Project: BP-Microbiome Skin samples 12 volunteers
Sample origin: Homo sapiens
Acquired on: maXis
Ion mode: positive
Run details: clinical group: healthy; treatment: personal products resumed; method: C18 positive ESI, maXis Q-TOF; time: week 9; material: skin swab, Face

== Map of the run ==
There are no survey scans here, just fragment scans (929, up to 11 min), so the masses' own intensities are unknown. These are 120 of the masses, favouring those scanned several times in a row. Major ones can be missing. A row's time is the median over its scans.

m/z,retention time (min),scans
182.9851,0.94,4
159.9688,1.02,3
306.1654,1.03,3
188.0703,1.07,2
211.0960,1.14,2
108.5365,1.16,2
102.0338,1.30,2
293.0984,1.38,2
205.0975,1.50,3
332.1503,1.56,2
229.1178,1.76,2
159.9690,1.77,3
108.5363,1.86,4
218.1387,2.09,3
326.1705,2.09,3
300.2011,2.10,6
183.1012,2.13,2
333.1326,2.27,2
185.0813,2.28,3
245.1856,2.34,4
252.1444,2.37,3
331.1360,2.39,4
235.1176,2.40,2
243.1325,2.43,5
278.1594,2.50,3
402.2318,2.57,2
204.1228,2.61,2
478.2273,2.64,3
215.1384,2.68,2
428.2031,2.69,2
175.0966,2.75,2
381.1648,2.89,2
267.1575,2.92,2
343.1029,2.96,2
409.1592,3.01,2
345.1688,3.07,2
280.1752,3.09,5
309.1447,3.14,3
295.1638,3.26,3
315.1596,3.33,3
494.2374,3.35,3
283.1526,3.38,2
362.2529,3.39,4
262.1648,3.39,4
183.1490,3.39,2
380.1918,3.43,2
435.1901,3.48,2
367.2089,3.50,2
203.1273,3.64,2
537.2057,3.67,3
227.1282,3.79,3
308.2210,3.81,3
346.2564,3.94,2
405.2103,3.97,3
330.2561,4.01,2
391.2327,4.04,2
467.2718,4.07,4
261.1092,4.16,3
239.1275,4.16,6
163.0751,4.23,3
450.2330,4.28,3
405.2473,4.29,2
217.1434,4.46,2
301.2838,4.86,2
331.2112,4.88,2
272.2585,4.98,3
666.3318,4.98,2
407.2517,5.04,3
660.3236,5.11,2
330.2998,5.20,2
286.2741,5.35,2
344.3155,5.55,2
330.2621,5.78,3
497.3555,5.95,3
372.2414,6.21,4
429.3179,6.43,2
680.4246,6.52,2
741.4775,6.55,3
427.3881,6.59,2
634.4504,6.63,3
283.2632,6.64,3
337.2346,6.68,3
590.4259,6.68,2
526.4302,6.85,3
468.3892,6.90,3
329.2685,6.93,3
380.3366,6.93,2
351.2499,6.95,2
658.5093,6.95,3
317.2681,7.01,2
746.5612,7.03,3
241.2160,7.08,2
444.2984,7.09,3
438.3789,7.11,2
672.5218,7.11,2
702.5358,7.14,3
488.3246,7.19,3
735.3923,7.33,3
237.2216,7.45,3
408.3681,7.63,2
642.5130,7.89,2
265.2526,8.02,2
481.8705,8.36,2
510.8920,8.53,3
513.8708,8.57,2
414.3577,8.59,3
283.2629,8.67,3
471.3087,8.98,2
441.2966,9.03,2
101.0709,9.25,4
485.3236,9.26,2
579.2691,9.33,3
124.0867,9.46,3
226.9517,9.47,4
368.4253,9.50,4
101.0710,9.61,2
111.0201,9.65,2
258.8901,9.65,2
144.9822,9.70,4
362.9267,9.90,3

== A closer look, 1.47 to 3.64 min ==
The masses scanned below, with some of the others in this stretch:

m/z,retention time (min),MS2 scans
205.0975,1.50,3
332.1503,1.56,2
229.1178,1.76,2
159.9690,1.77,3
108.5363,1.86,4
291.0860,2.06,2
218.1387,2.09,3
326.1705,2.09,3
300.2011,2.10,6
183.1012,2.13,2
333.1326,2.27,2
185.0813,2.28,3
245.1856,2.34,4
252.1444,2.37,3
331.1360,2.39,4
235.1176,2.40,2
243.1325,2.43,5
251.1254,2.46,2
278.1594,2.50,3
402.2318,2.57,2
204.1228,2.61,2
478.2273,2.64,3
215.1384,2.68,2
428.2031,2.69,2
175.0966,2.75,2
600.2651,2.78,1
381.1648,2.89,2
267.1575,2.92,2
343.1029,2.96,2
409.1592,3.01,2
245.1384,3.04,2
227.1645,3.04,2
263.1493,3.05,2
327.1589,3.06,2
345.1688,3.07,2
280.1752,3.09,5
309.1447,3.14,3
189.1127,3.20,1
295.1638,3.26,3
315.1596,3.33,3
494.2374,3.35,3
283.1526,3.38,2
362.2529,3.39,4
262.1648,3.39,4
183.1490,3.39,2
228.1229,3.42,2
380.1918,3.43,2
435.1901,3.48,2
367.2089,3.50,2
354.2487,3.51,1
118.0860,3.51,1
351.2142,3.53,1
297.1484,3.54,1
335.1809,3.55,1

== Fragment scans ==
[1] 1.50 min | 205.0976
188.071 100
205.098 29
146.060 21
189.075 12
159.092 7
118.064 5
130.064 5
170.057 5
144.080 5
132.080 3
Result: Fragments: 188.071 C11H10NO2+, 146.060 C9H8NO+. Tentative: Tryptophan (C11H12N2O2, [M+H]+), NC(Cc1c[nH]c2ccccc12)C(=O)O, or a close isomer. Ambiguous: O=C(O)CNCc1c[nH]c2ccccc12 fits too. (Organoheterocyclic compounds > Indoles and derivatives)

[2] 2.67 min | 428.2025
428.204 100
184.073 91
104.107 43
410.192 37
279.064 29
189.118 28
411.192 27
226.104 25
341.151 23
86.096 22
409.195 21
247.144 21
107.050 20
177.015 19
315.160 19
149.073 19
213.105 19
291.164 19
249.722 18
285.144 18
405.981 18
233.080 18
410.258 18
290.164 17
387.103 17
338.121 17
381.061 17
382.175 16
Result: Assigned ions: 410.192 C18H26F2N7S+, 189.118 C7H17N4S+, 104.107 C5H14NO+. Formula C18H27F2N7OS ([M+H]+), rings plus double bonds: 8. No structure assigned.

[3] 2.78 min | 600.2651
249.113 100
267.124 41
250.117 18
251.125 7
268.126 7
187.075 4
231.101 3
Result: Peaks explained: 267.124 C14H19O5+, 249.113 C14H17O4+. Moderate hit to Lyoniresinol 9'-glucoside, COc1cc(C2c3c(cc(OC)c(O)c3OC)CC(CO)C2COC2OC(CO)C(O)C(O)C2O)cc(OC)c1O; C28H38O13 as [M+NH4]+. The formula is firmer than the structure. Ambiguous: COc1cc(C2c3cc(OC)c(OC4OC(CO)C(O)C(O)C4O)c(OC)c3CC(CO)C2CO)cc(OC)c1O fits too. Class: Lignans, neolignans and related compounds > Lignan glycosides.

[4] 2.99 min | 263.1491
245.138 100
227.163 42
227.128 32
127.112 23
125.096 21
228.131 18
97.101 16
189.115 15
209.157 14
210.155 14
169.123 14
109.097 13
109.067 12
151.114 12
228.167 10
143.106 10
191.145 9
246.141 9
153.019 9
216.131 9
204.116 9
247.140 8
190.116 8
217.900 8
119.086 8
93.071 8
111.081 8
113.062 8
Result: Precursor loses H2O to 245.138, 2 H2O to 227.128. Assigned ions: 245.138 C12H21O5+, 227.128 C12H19O4+, 127.112 C8H15O+, 125.096 C8H13O+. Tentatively the lipid MG 9:1;O2 (C12H22O6, [M+H]+).

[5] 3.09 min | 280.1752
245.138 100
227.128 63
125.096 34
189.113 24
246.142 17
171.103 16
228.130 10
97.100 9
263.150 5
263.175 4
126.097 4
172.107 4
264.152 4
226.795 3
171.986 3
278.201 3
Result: Comes out with scan 4, and the two masses fit one molecule, C12H22O6, as [M+H]+ there and [M+NH4]+ here. Peaks explained: 245.138 C12H21O5+, 227.128 C12H19O4+, 125.096 C8H13O+. C12H22O6, [M+NH4]+: MG 9:1;O2 or an isomer (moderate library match). Class: monoacylglycerol.

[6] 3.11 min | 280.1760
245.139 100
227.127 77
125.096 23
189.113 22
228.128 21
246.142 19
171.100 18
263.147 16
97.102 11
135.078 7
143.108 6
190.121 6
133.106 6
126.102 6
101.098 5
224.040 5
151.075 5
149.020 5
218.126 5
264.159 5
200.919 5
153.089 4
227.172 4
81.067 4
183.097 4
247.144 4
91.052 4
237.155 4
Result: Elutes with scan 4, and together they fit one molecule, C12H22O6, as [M+H]+ there and [M+NH4]+ here. Peaks explained: 245.139 C12H21O5+, 227.127 C12H19O4+. Tentative: MG 9:1;O2 (C12H22O6, [M+NH4]+). Belongs to monoacylglycerol.

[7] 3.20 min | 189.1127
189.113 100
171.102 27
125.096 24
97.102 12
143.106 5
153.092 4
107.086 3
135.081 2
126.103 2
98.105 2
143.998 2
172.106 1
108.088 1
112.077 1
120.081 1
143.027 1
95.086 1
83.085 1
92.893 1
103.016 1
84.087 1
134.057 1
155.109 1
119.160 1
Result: Assigned ions: 171.102 C9H15O3+, 153.092 C9H13O2+, 143.106 C8H15O2+, 125.096 C8H13O+, 107.086 C8H11+, 97.102 C7H13+. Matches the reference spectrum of Azelaic acid. Formula C9H16O4, ion [M+H]+, structure O=C(O)CCCCCCCC(=O)O. (Lipids and lipid-like molecules > Fatty Acyls)

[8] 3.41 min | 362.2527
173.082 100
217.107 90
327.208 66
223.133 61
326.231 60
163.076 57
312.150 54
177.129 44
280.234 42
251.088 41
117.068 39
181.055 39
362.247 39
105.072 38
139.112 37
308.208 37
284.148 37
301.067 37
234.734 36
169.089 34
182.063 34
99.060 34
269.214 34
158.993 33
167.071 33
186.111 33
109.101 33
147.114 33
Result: Precursor loses 2 H2O to 326.231. Tentative composition C18H36NO6+. This scan alone may not settle the call. Much of the strong signal is not assigned to this ion.

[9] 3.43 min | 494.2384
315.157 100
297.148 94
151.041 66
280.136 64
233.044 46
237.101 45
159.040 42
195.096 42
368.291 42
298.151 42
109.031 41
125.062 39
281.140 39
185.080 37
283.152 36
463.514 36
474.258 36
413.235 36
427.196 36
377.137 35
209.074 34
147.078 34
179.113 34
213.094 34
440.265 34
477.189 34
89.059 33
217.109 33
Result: Composition C25H36NO9+; not identified further. This scan alone may not settle the call.

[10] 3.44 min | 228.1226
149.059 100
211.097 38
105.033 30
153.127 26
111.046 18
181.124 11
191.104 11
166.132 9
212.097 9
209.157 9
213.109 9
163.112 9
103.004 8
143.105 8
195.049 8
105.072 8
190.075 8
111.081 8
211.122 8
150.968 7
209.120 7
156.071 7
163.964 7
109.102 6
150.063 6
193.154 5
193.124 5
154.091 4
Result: Peaks explained: 211.097 C11H15O4+, 153.127 C10H17O+, 149.059 C9H9O2+, 105.033 C7H5O+. [M+NH4]+ of C11H14O4; best candidate, uncertain: 2-(2-Hydroxyethoxy)ethyl benzoate, O=C(OCCOCCO)c1ccccc1. Class: Benzene and substituted derivatives.
Structure candidates for C11H14O4 [M+NH4]+, most likely first: 2-(2-Hydroxyethoxy)ethyl benzoate, O=C(OCCOCCO)c1ccccc1: 0.70; other: 0.30

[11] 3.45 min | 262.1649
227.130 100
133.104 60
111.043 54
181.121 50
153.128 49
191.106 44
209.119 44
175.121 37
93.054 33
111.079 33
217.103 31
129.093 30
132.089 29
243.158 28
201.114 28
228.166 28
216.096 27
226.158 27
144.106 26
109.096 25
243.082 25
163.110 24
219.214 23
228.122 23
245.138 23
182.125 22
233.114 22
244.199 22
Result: Precursor loses NH3 to 245.138. Assigned product ions: 191.106 C12H15O2+, 181.121 C11H17O2+, 153.128 C10H17O+, 111.079 C7H11O+, 111.043 C6H7O2+, 93.054 C3H9O3+. Tentative composition C12H24NO5+.

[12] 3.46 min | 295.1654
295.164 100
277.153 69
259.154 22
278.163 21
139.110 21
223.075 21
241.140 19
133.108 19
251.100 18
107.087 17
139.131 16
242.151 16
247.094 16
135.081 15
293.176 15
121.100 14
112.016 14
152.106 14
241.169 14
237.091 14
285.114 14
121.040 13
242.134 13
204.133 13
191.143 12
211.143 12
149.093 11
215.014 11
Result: Precursor loses H2O to 277.153. By mass alone: 107.087 C8H11+. No confident formula. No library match.

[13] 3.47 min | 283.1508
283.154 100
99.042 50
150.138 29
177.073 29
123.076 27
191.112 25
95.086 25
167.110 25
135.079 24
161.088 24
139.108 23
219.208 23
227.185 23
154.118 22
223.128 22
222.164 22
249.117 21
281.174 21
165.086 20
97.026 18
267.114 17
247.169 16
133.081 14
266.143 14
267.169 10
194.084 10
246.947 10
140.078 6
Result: Precursor loses C2H4O2 to 223.128. By mass alone: 95.086 C7H11+. No confident formula. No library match.

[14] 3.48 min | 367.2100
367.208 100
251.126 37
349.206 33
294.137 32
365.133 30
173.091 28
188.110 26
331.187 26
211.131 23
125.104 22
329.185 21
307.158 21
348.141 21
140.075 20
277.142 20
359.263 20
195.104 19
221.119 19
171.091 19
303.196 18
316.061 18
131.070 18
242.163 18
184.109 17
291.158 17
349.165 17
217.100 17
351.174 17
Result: Precursor loses 2 H2O to 331.187, CH2O2 + H2O to 303.196. Tentative composition C16H27N6O4+. This scan alone may not settle the call.

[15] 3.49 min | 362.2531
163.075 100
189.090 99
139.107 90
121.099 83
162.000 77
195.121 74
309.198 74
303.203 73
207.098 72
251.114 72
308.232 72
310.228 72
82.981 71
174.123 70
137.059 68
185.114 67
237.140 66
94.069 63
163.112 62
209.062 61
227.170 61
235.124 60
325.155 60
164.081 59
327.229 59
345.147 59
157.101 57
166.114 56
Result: Tentative composition C18H36NO6+. This scan alone may not settle the call. Much of the strong signal is not assigned to this ion.

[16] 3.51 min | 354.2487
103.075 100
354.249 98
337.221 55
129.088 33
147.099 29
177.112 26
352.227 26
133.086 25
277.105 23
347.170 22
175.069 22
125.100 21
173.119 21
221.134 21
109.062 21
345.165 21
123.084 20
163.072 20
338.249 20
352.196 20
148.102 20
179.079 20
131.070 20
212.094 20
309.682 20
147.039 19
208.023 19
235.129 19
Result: Precursor loses NH3 to 337.221. Tentative composition C16H36NO7+. The call may need more than this one scan.

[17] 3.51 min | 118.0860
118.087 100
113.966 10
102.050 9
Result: Composition C5H12NO2+; not identified further. This scan alone may not settle the call.

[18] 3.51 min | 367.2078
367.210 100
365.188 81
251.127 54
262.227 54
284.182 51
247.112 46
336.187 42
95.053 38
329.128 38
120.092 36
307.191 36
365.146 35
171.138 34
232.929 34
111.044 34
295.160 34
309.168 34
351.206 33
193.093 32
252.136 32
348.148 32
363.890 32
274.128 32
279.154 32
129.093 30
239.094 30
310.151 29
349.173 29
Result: Likely formula C16H26N6O4 ([M+H]+, ion C16H27N6O4+). This scan alone may not settle the call.
Structure candidates for C16H26N6O4 [M+H]+, most likely first: CC1CN(c2nc(N)c([N+](=O)[O-])c(N3CC(C)OC(C)C3)n2)CC(C)O1: 0.24; other: 0.76

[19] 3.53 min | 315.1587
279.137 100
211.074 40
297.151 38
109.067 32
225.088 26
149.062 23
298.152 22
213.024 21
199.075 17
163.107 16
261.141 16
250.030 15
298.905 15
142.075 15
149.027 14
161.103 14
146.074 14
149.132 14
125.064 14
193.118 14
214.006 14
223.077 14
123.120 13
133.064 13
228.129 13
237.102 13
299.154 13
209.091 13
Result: Precursor loses 2 H2O to 279.137. Assigned ions: 297.151 C19H21O3+, 279.137 C19H19O2+, 211.074 C14H11O2+, 199.075 C13H11O2+. Composition C19H23O4+; not identified further. Much of the strong signal is not assigned to this ion.

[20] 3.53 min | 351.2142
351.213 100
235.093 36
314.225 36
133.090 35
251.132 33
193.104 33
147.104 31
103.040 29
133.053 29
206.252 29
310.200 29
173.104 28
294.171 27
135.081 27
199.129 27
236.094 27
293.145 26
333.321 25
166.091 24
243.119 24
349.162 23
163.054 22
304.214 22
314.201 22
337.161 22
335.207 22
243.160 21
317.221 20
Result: Tentative composition C20H31O5+. This scan alone may not settle the call. Much of the strong signal is not assigned to this ion.

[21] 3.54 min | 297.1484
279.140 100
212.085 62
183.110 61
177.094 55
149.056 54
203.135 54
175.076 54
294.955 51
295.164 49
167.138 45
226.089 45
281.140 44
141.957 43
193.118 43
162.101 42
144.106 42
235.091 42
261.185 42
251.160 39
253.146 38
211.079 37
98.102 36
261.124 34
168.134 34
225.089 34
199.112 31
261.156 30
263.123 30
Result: Fragment formulas: 279.140 C19H19O2+, 225.089 C15H13O2+, 199.112 C14H15O+, 175.076 C11H11O2+. Tentative composition C19H21O3+. Much of the strong signal is not assigned to this ion.

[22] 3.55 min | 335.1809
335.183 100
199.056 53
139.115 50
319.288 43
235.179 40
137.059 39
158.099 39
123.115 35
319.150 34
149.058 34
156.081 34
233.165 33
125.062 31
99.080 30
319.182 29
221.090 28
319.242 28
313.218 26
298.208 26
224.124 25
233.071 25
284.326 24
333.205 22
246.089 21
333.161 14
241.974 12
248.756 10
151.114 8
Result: Tentative composition C17H28NaO5+. This ion alone may not settle the call. Much of the strong signal is not assigned to this ion.

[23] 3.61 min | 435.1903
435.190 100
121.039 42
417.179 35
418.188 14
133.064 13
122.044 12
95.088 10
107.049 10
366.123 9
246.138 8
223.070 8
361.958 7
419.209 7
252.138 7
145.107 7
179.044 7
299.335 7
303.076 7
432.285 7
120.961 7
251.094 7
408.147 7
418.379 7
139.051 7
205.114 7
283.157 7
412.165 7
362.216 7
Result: Precursor loses H2O to 417.179. Candidate ion formulas, none certain: C25H27N2O5+, score 0.46. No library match.

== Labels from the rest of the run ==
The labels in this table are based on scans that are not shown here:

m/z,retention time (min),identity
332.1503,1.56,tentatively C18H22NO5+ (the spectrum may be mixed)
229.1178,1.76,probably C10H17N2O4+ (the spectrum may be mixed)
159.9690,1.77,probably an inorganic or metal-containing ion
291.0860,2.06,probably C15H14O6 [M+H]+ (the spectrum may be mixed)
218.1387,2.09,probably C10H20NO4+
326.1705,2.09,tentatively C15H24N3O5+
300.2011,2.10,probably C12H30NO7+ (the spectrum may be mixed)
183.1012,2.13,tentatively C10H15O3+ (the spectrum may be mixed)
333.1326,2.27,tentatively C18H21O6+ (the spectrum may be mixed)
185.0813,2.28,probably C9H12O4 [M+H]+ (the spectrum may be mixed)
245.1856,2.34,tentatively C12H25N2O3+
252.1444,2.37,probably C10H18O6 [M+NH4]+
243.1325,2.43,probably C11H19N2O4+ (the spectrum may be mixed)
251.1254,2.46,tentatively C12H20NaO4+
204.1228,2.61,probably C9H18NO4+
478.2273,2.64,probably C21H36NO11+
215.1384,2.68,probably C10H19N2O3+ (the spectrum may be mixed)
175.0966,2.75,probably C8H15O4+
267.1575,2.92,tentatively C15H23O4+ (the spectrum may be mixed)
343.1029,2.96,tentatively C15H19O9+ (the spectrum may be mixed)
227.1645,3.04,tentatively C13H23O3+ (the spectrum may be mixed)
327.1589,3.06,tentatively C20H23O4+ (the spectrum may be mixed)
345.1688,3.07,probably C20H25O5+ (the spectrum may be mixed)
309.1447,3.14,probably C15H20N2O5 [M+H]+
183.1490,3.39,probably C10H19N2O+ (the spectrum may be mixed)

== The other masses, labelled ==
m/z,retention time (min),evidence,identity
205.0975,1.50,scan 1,"tentatively Tryptophan or an isomer, C11H12N2O2 [M+H]+"
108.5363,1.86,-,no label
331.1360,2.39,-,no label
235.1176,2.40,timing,probably [M+H]+ of the molecule that gives 252.1444 (C10H18O6)
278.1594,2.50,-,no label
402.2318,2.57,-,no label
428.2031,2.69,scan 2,probably C18H27F2N7OS [M+H]+
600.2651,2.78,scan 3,"tentatively Lyoniresinol 9'-glucoside or an isomer, C28H38O13 [M+NH4]+"
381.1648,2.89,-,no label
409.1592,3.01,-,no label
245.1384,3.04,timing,probably [M+H-H2O]+ of the molecule that gives 263.1493 (tentatively MG 9:1;O2)
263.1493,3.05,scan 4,"tentatively MG 9:1;O2, C12H22O6 [M+H]+"
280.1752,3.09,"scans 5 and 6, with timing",probably [M+NH4]+ of the molecule that gives 263.1493 (tentatively MG 9:1;O2)
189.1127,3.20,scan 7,"putatively Azelaic acid, C9H16O4 [M+H]+"
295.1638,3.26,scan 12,no label
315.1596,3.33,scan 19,probably C19H23O4+ (the spectrum may be mixed)
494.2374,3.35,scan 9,probably C25H36NO9+
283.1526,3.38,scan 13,no label
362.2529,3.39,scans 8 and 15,tentatively C18H36NO6+ (the spectrum may be mixed)
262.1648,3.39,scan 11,tentatively C12H24NO5+
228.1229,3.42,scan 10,"tentatively 2-(2-Hydroxyethoxy)ethyl benzoate, C11H14O4 [M+NH4]+, usually a lab contaminant"
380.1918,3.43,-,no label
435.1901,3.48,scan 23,no label
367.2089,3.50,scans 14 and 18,probably C16H26N6O4 [M+H]+
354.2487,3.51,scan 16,"tentatively C16H36NO7+, in a PEG-type series, so probably a contaminant"
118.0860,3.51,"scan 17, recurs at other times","probably C5H12NO2+ (perhaps background, or a peak's tail)"
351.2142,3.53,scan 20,tentatively C20H31O5+ (the spectrum may be mixed)
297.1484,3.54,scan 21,tentatively C19H21O3+ (the spectrum may be mixed)
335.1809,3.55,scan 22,tentatively C17H28NaO5+ (the spectrum may be mixed)

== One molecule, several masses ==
- At 2.37 min, 2 masses probably come from one molecule, C10H18O6: 252.1444 [M+NH4]+ and 235.1176 [M+H]+.
- At 3.05 min, 3 masses probably come from one molecule, tentatively MG 9:1;O2 (C12H22O6): 263.1493 [M+H]+, 280.1752 [M+NH4]+ and 245.1384 [M+H-H2O]+.